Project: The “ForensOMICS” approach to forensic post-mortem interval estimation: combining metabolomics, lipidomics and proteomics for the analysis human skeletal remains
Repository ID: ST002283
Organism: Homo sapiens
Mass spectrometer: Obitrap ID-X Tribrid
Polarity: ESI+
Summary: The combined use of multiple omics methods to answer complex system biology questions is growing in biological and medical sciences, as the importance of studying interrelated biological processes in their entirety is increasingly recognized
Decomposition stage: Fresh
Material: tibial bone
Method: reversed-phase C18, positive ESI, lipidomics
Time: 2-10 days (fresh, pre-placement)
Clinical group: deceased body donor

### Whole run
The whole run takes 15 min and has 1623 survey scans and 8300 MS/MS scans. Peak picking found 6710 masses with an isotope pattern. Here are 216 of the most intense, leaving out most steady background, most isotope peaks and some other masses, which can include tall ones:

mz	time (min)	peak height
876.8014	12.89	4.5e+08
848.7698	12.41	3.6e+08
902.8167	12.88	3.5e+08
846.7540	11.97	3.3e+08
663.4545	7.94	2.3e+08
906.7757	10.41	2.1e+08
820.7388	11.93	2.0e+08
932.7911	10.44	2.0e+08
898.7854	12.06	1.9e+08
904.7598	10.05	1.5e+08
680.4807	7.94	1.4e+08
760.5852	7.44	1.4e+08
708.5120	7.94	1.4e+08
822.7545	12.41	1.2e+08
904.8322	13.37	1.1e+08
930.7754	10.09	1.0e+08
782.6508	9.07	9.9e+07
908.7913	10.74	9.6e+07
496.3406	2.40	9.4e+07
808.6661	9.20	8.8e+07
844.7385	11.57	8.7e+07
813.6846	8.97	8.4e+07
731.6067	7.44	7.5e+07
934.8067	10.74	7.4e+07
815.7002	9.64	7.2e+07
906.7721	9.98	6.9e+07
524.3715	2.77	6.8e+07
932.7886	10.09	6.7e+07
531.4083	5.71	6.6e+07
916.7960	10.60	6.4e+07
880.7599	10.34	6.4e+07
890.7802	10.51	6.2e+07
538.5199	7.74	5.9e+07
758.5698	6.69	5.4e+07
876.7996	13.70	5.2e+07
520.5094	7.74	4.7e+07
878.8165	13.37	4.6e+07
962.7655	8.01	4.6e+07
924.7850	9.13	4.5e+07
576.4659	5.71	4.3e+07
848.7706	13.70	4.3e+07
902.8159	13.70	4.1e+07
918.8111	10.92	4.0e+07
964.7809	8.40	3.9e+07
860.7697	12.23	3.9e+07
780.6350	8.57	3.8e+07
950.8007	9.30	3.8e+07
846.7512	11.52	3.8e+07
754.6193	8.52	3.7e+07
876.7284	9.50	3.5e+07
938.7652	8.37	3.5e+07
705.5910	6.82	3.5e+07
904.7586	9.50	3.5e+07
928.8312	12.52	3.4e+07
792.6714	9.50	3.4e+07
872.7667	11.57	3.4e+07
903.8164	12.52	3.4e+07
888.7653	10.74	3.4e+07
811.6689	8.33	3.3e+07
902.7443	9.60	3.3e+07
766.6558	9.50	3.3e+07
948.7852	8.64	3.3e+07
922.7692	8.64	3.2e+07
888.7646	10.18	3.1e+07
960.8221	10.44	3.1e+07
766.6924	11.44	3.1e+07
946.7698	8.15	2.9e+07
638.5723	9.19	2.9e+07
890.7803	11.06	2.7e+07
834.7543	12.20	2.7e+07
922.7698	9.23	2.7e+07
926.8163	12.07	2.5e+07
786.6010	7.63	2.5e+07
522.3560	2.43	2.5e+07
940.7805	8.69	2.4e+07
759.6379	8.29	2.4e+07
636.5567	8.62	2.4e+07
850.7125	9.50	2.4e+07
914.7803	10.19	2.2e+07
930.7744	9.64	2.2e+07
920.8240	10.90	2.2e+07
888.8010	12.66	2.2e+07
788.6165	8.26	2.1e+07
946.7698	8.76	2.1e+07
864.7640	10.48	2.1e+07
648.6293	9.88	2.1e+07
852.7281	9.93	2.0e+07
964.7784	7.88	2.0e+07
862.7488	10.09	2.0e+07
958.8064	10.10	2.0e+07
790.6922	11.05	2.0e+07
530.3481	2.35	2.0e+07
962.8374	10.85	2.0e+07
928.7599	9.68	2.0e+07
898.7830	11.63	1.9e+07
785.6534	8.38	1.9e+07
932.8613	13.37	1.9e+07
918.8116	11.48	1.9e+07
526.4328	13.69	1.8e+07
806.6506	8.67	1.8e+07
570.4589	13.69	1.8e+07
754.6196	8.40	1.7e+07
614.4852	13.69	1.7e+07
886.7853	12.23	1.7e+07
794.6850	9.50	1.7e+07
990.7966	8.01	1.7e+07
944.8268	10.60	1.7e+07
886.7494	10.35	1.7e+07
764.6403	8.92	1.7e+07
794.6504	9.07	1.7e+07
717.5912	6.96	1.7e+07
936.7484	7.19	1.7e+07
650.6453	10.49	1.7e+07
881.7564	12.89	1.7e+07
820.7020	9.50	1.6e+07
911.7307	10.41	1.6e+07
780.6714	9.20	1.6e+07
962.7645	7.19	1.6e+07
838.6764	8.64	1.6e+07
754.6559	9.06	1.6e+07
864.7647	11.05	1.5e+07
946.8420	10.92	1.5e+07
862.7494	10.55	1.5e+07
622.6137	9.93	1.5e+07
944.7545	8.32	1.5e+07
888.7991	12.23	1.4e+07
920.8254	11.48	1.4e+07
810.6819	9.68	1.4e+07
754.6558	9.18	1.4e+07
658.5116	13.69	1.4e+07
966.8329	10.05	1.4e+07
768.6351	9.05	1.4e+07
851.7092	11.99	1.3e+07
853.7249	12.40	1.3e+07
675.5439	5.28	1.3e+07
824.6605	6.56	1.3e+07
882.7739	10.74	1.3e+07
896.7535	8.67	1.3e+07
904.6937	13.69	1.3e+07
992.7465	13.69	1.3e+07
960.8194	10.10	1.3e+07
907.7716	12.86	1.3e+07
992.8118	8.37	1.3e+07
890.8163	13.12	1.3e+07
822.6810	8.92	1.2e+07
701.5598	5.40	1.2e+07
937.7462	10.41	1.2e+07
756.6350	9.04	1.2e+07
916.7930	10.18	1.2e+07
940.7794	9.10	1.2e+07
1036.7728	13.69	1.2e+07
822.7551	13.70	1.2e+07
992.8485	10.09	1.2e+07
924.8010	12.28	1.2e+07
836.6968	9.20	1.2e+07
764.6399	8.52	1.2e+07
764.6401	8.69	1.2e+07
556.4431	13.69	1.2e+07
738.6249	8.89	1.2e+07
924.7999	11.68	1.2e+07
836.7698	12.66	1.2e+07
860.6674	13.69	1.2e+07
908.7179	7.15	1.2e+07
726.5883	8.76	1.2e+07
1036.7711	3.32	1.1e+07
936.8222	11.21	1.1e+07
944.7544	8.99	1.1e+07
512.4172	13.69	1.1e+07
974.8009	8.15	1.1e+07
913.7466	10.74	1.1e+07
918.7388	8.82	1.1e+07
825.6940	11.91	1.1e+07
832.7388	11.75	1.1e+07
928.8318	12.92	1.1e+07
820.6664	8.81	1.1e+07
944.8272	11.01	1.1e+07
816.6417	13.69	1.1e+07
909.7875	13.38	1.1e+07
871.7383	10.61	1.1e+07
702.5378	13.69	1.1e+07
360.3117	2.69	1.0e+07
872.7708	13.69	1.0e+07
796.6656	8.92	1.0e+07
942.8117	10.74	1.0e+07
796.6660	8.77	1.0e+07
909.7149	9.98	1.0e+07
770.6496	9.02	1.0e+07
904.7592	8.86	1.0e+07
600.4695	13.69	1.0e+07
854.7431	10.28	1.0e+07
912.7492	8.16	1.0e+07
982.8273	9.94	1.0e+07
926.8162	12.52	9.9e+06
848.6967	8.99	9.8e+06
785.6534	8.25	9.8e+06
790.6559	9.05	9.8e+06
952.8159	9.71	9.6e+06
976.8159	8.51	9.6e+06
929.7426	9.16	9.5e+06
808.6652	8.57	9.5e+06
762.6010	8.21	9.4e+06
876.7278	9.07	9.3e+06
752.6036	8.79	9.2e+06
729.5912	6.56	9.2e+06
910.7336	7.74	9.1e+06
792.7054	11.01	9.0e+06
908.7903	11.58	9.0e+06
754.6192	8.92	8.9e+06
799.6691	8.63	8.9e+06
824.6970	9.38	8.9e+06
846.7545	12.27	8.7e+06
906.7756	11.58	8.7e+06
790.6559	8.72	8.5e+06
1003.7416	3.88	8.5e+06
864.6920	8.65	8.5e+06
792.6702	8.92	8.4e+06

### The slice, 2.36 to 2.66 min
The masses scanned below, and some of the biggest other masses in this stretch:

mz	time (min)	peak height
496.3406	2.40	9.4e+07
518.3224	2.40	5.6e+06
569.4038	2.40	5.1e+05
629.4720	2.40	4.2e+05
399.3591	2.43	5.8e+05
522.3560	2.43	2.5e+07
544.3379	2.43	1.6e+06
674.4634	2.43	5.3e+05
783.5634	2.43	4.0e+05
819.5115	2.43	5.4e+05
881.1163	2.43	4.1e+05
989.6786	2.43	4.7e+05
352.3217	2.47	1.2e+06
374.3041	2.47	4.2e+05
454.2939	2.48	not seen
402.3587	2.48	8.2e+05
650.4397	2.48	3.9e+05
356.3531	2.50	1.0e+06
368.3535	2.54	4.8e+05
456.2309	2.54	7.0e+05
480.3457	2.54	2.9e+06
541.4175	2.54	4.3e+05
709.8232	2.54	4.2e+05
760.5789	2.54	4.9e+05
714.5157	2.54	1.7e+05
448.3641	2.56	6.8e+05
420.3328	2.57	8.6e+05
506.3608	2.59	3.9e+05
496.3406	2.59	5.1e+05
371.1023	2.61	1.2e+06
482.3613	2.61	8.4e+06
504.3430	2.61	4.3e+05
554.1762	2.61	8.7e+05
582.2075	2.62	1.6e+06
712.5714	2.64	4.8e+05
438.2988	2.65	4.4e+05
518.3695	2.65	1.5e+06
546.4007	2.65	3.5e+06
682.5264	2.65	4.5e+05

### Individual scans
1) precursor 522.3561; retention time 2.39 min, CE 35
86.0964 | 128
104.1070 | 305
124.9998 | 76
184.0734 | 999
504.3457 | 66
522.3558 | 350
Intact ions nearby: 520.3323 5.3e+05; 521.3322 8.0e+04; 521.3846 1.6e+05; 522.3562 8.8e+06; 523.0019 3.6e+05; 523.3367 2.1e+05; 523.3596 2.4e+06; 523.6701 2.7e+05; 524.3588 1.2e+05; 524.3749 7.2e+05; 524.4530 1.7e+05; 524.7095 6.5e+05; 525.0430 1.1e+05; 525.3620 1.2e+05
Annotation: Fragments are those of a lysophosphatidylcholine. Mass fits LPC 18:1, C26H52NO7P, as [M+H]+.
Fragment ions:
- 86.0964 C5H12N+
- 104.1070 C5H14NO+
- 124.9998 C2H6O4P+
- 184.0734 C5H15NO4P+
- 504.3457 C26H51NO6P+ loss of H2O
- 522.3558 C26H53NO7P+ precursor

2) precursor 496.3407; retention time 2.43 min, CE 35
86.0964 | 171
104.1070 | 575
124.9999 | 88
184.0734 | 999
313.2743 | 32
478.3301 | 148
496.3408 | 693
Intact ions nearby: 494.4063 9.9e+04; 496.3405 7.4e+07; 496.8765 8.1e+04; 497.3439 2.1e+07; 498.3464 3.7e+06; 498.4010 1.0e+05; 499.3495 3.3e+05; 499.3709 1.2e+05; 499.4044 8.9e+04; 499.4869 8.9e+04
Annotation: lysophosphatidylcholine; LPC 16:0; C24H50NO7P; [M+H]+.
Fragment ions:
- 86.0964 C5H12N+
- 104.1070 C5H14NO+
- 124.9999 C2H6O4P+
- 184.0734 C5H15NO4P+
- 478.3301 C24H49NO6P+ loss of H2O
- 496.3408 C24H51NO7P+ precursor

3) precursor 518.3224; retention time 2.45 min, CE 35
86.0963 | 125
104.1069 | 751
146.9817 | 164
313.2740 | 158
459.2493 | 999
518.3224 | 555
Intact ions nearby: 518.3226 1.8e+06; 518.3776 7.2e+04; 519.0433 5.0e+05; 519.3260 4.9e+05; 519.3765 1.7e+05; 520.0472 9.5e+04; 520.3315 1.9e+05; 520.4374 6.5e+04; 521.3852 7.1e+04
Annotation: Appears at about the same time as scan 2, and the two masses fit one molecule, C24H50NO7P, as [M+H]+ there and [M+Na]+ here. [M+Na]+ of LPC 16:0, C24H50NO7P; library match, given at the level the spectrum supports. The spectrum gives chain length, not branching or attachment site. Belongs to lysophosphatidylcholine.
Fragment ions:
- 86.0963 C5H12N+
- 104.1069 C5H14NO+
- 146.9817 C2H5NaO4P+
- 313.2740 C19H37O3+
- 459.2493 C21H41NaO7P+ loss of C3H9N
- 518.3224 C24H50NNaO7P+ precursor

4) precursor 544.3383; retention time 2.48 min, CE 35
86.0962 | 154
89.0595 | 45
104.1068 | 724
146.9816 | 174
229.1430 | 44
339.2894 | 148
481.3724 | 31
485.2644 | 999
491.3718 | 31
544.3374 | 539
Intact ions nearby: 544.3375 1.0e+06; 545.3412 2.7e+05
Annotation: Elutes with scan 1, and together they fit one molecule, C26H52NO7P, as [M+H]+ there and [M+Na]+ here. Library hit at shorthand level: LPC 18:1 | C26H52NO7P | [M+Na]+.
Fragment ions:
- 86.0962 C5H12N+
- 104.1068 C5H14NO+
- 146.9816 C2H5NaO4P+
- 339.2894 C21H39O3+
- 485.2644 C23H43NaO7P+ loss of C3H9N
- 544.3374 C26H52NNaO7P+ precursor

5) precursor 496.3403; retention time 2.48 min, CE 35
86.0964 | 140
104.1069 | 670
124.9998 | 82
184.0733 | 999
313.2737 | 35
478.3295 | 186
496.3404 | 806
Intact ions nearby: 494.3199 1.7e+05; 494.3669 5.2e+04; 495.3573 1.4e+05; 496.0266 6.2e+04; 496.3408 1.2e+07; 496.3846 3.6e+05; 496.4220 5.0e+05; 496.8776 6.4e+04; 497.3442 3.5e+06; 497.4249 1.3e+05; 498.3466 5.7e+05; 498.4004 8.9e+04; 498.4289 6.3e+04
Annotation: [M+H]+ of LPC 16:0, C24H50NO7P (rule-based lipid annotation).
Fragment ions:
- 86.0964 C5H12N+
- 104.1069 C5H14NO+
- 124.9998 C2H6O4P+
- 184.0733 C5H15NO4P+
- 478.3295 C24H49NO6P+ loss of H2O
- 496.3404 C24H51NO7P+ precursor

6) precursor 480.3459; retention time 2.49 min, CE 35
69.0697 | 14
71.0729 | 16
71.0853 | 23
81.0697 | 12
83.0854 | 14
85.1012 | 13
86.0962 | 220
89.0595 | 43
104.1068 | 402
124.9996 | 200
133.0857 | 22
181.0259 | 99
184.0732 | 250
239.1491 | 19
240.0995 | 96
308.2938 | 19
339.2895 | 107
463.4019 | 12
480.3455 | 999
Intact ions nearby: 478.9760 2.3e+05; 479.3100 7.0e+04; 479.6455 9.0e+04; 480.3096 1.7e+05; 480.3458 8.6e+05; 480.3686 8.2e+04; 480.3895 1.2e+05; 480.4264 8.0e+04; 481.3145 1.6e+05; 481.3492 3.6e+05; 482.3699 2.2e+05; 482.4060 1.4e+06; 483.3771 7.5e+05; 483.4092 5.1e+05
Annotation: Likely formula C24H50NO6P ([M+H]+, ion C24H51NO6P+). Confidence 0.95. Likely class: Glycerophospholipids.
Fragment ions:
- 71.0853 C5H11+
- 86.0962 C5H12N+
- 104.1068 C5H14NO+
- 124.9996 C2H6O4P+
- 181.0259 C5H10O5P+
- 184.0732 C5H15NO4P+
- 240.0995 C8H19NO5P+
- 308.2938 C20H38NO+
- 339.2895 C21H39O3+
- 480.3455 C24H51NO6P+ precursor

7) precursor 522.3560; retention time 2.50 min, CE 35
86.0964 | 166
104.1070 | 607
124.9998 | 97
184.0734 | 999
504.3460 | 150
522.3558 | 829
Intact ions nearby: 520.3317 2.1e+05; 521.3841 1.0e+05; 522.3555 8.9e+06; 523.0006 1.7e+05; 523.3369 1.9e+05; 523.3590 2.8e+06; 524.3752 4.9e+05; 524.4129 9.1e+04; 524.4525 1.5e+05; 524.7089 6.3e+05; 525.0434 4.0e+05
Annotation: LPC 18:1, C26H52NO7P, [M+H]+; lysophosphatidylcholine by its class-specific fragments.
Fragment ions:
- 86.0964 C5H12N+
- 104.1070 C5H14NO+
- 124.9998 C2H6O4P+
- 184.0734 C5H15NO4P+
- 504.3460 C26H51NO6P+ loss of H2O
- 522.3558 C26H53NO7P+ precursor

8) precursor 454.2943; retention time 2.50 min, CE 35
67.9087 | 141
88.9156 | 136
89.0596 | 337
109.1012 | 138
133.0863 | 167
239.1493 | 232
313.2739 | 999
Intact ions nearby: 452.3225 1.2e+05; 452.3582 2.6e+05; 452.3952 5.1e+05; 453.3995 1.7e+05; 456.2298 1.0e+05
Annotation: Level 3: LPE 16:0 | C21H44NO7P | [M+H]+.
Fragment ions:
- 89.0596 C4H9O2+
- 109.1012 C8H13+
- 313.2739 C19H37O3+ loss of C2H8NO4P

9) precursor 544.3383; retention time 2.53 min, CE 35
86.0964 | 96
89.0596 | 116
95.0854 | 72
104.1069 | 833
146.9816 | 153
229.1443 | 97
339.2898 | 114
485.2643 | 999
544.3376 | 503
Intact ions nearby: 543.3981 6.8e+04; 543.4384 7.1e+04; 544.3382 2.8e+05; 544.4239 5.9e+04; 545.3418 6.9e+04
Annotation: Elutes with scan 1, and together they fit one molecule, C26H52NO7P, as [M+H]+ there and [M+Na]+ here. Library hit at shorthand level: LPC 18:1 | C26H52NO7P | [M+Na]+. Class: lysophosphatidylcholine.
Fragment ions:
- 86.0964 C5H12N+
- 95.0854 C7H11+
- 104.1069 C5H14NO+
- 146.9816 C2H5NaO4P+
- 339.2898 C21H39O3+
- 485.2643 C23H43NaO7P+ loss of C3H9N
- 544.3376 C26H52NNaO7P+ precursor

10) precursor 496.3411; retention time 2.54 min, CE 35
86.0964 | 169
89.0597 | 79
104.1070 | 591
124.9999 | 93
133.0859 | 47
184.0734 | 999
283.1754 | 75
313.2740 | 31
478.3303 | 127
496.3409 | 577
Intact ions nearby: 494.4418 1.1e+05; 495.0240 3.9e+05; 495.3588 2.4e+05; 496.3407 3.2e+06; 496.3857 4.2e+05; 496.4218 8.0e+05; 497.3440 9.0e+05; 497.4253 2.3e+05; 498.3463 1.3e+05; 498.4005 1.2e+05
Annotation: lysophosphatidylcholine; LPC 16:0; C24H50NO7P; [M+H]+.
Fragment ions:
- 86.0964 C5H12N+
- 104.1070 C5H14NO+
- 124.9999 C2H6O4P+
- 184.0734 C5H15NO4P+
- 478.3303 C24H49NO6P+ loss of H2O
- 496.3409 C24H51NO7P+ precursor

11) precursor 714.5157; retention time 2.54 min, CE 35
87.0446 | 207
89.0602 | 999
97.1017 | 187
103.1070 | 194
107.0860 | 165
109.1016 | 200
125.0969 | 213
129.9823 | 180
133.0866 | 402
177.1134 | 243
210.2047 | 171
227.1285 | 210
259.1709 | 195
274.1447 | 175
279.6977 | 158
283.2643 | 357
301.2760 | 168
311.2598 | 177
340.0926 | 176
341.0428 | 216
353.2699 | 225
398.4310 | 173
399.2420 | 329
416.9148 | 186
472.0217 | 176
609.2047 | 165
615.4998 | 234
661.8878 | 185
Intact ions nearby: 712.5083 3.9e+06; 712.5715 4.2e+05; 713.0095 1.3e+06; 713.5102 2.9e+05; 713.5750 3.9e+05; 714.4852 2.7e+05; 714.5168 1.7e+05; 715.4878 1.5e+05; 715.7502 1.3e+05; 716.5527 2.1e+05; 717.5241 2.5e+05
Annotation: By mass alone: 109.1016 C8H13+, 107.0860 C8H11+, 97.1017 C7H13+, 89.0602 C4H9O2+, 87.0446 C4H7O2+. Often a marker: 89.0602 (polyethylene glycol unit); isomers are possible. Formula: undetermined. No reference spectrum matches. The spectrum may be mixed.

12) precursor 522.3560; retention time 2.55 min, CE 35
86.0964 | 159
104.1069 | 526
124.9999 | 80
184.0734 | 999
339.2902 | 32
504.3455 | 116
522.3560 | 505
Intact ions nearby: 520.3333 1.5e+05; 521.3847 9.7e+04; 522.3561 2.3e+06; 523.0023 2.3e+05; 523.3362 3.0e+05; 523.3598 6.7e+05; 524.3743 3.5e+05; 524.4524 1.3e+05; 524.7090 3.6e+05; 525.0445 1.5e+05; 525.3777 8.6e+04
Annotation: Fragments are those of a lysophosphatidylcholine. Mass fits LPC 18:1, C26H52NO7P, as [M+H]+.
Fragment ions:
- 86.0964 C5H12N+
- 104.1069 C5H14NO+
- 124.9999 C2H6O4P+
- 184.0734 C5H15NO4P+
- 504.3455 C26H51NO6P+ loss of H2O
- 522.3560 C26H53NO7P+ precursor

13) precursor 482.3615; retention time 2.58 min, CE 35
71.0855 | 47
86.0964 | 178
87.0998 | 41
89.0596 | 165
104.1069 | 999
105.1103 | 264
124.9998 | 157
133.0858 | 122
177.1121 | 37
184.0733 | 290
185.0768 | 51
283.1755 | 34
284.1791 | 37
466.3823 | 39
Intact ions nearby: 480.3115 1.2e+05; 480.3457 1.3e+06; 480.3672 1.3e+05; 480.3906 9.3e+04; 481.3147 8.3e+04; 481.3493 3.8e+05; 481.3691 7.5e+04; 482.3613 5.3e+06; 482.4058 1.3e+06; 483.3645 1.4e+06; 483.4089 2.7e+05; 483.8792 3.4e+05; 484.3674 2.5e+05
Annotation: Tentative: LPC O-16:0 (C24H52NO6P, [M+H]+). Branching and the place of the chain on the backbone are not determined. Belongs to ether lysophosphatidylcholine.
Fragment ions:
- 71.0855 C5H11+
- 86.0964 C5H12N+
- 104.1069 C5H14NO+
- 124.9998 C2H6O4P+
- 184.0733 C5H15NO4P+

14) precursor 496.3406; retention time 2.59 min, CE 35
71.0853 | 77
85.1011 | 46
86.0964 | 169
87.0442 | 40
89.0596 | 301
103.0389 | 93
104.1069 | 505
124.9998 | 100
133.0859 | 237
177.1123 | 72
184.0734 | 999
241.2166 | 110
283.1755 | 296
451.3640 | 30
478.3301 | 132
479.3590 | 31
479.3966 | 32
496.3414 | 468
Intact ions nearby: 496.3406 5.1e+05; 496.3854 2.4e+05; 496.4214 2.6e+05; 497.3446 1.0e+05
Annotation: Level 3: LPC 16:0 | C24H50NO7P | [M+H]+.
Fragment ions:
- 71.0853 C5H11+
- 85.1011 C6H13+
- 86.0964 C5H12N+
- 87.0442 C4H7O2+
- 103.0389 C4H7O3+
- 104.1069 C5H14NO+
- 124.9998 C2H6O4P+
- 184.0734 C5H15NO4P+
- 241.2166 C15H29O2+
- 478.3301 C24H49NO6P+ loss of H2O
- 496.3414 C24H51NO7P+ precursor

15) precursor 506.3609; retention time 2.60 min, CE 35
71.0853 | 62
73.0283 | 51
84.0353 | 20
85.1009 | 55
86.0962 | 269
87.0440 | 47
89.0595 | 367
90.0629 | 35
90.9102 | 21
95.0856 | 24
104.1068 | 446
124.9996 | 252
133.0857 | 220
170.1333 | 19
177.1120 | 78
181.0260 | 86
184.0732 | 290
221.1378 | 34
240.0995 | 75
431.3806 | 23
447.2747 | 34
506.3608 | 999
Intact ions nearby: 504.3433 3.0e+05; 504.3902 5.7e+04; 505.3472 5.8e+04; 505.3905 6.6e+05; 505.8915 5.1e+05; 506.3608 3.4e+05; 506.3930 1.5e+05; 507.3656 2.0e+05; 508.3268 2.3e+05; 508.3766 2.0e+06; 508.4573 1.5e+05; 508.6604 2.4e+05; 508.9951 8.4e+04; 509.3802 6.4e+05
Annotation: Likely the lipid LPC O-18:2 (C26H52NO6P, [M+H]+). Confidence 0.72. The spectrum may be mixed.
Fragment ions:
- 71.0853 C5H11+
- 73.0283 C3H5O2+
- 85.1009 C6H13+
- 86.0962 C5H12N+
- 87.0440 C4H7O2+
- 95.0856 C7H11+
- 104.1068 C5H14NO+
- 124.9996 C2H6O4P+
- 181.0260 C5H10O5P+
- 184.0732 C5H15NO4P+
- 240.0995 C8H19NO5P+
- 506.3608 C26H53NO6P+ precursor

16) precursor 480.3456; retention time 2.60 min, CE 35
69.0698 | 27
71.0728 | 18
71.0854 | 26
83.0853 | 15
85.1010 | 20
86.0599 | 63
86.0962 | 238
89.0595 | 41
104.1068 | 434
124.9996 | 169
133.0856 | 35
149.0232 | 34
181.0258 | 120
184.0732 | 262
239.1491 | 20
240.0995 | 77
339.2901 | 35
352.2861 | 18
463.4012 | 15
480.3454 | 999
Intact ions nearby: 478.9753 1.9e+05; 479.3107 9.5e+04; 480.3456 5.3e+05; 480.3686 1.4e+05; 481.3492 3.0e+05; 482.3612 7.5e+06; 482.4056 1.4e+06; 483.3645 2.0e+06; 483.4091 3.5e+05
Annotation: Likely formula C24H50NO6P ([M+H]+, ion C24H51NO6P+). Confidence 0.94. Likely class: Glycerophospholipids.
Fragment ions:
- 69.0698 C5H9+
- 71.0854 C5H11+
- 85.1010 C6H13+
- 86.0599 C4H8NO+
- 86.0962 C5H12N+
- 104.1068 C5H14NO+
- 124.9996 C2H6O4P+
- 149.0232 C8H5O3+
- 181.0258 C5H10O5P+
- 184.0732 C5H15NO4P+
- 240.0995 C8H19NO5P+
- 339.2901 C21H39O3+
- 352.2861 C21H38NO3+
- 480.3454 C24H51NO6P+ precursor

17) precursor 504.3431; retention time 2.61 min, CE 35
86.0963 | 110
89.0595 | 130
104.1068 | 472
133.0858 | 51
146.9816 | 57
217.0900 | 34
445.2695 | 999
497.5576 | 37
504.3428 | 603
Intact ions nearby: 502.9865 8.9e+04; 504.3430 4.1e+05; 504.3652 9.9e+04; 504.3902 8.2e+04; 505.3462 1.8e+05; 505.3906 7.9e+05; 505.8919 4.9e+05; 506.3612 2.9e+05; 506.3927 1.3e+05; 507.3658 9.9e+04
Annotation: Elutes with scan 13, and the two masses fit one molecule, C24H52NO6P, as [M+H]+ there and [M+Na]+ here. Tentatively the lipid LPC O-16:0 (C24H52NO6P, [M+Na]+). Confidence 0.62.
Fragment ions:
- 86.0963 C5H12N+
- 104.1068 C5H14NO+
- 146.9816 C2H5NaO4P+
- 445.2695 C21H43NaO6P+ loss of C3H9N
- 504.3428 C24H52NNaO6P+ precursor

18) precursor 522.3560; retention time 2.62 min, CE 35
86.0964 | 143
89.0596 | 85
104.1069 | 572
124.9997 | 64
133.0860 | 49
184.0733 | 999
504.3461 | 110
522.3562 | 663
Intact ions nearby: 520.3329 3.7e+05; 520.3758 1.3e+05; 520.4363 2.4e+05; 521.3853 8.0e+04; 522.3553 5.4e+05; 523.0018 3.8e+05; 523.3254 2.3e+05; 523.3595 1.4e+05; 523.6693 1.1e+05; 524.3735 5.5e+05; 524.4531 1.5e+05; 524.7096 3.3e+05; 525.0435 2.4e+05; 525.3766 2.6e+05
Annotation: LPC 18:1, C26H52NO7P, [M+H]+; lysophosphatidylcholine by its class-specific fragments.
Fragment ions:
- 86.0964 C5H12N+
- 104.1069 C5H14NO+
- 124.9997 C2H6O4P+
- 184.0733 C5H15NO4P+
- 504.3461 C26H51NO6P+ loss of H2O
- 522.3562 C26H53NO7P+ precursor

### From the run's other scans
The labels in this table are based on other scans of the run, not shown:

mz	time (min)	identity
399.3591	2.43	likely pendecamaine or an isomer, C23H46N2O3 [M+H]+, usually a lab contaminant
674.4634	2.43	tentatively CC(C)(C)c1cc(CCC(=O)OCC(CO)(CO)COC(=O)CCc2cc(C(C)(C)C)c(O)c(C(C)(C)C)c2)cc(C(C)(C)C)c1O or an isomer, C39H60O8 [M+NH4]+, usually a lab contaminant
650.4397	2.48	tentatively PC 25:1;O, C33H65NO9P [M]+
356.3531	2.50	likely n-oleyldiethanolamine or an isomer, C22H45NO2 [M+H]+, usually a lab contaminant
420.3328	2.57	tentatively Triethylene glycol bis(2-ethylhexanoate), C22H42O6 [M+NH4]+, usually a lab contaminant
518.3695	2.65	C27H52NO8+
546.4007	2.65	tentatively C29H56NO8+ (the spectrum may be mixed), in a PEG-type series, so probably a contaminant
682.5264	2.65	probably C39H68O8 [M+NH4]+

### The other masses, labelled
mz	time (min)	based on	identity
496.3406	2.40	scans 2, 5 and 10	LPC 16:0, C24H50NO7P [M+H]+
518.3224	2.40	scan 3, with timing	probably [M+Na]+ of the molecule that gives 496.3406 (LPC 16:0)
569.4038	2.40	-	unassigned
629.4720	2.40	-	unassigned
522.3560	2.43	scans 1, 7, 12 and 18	LPC 18:1, C26H52NO7P [M+H]+
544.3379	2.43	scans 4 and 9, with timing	probably [M+Na]+ of the molecule that gives 522.3560 (LPC 18:1)
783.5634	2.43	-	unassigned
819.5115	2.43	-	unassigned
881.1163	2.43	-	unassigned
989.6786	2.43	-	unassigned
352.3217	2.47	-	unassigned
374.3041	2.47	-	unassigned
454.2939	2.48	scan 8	LPE 16:0, C21H44NO7P [M+H]+ (not in the survey scan, so doubtful)
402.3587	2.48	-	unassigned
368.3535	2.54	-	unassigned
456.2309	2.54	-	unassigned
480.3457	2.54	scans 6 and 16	probably C24H50NO6P [M+H]+
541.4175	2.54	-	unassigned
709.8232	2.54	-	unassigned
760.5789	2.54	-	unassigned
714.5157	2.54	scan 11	unassigned
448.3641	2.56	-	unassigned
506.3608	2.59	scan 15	likely LPC O-18:2, C26H52NO6P [M+H]+ (the spectrum may be mixed)
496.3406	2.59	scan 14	LPC 16:0, C24H50NO7P [M+H]+
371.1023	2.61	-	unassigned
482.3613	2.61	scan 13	tentatively LPC O-16:0 or an isomer, C24H52NO6P [M+H]+
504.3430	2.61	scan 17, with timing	probably [M+Na]+ of the molecule that gives 482.3613 (tentatively LPC O-16:0 or an isomer)
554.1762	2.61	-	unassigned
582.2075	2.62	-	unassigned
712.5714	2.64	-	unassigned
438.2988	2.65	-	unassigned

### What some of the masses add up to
- At 2.40 min, 2 masses probably come from one molecule, LPC 16:0 (C24H50NO7P): 496.3406 [M+H]+ and 518.3224 [M+Na]+.
- At 2.43 min, 2 masses probably come from one molecule, LPC 18:1 (C26H52NO7P): 522.3560 [M+H]+ and 544.3379 [M+Na]+.
- At 2.61 min, 2 masses probably come from one molecule, tentatively LPC O-16:0 or an isomer (C24H52NO6P): 482.3613 [M+H]+ and 504.3430 [M+Na]+.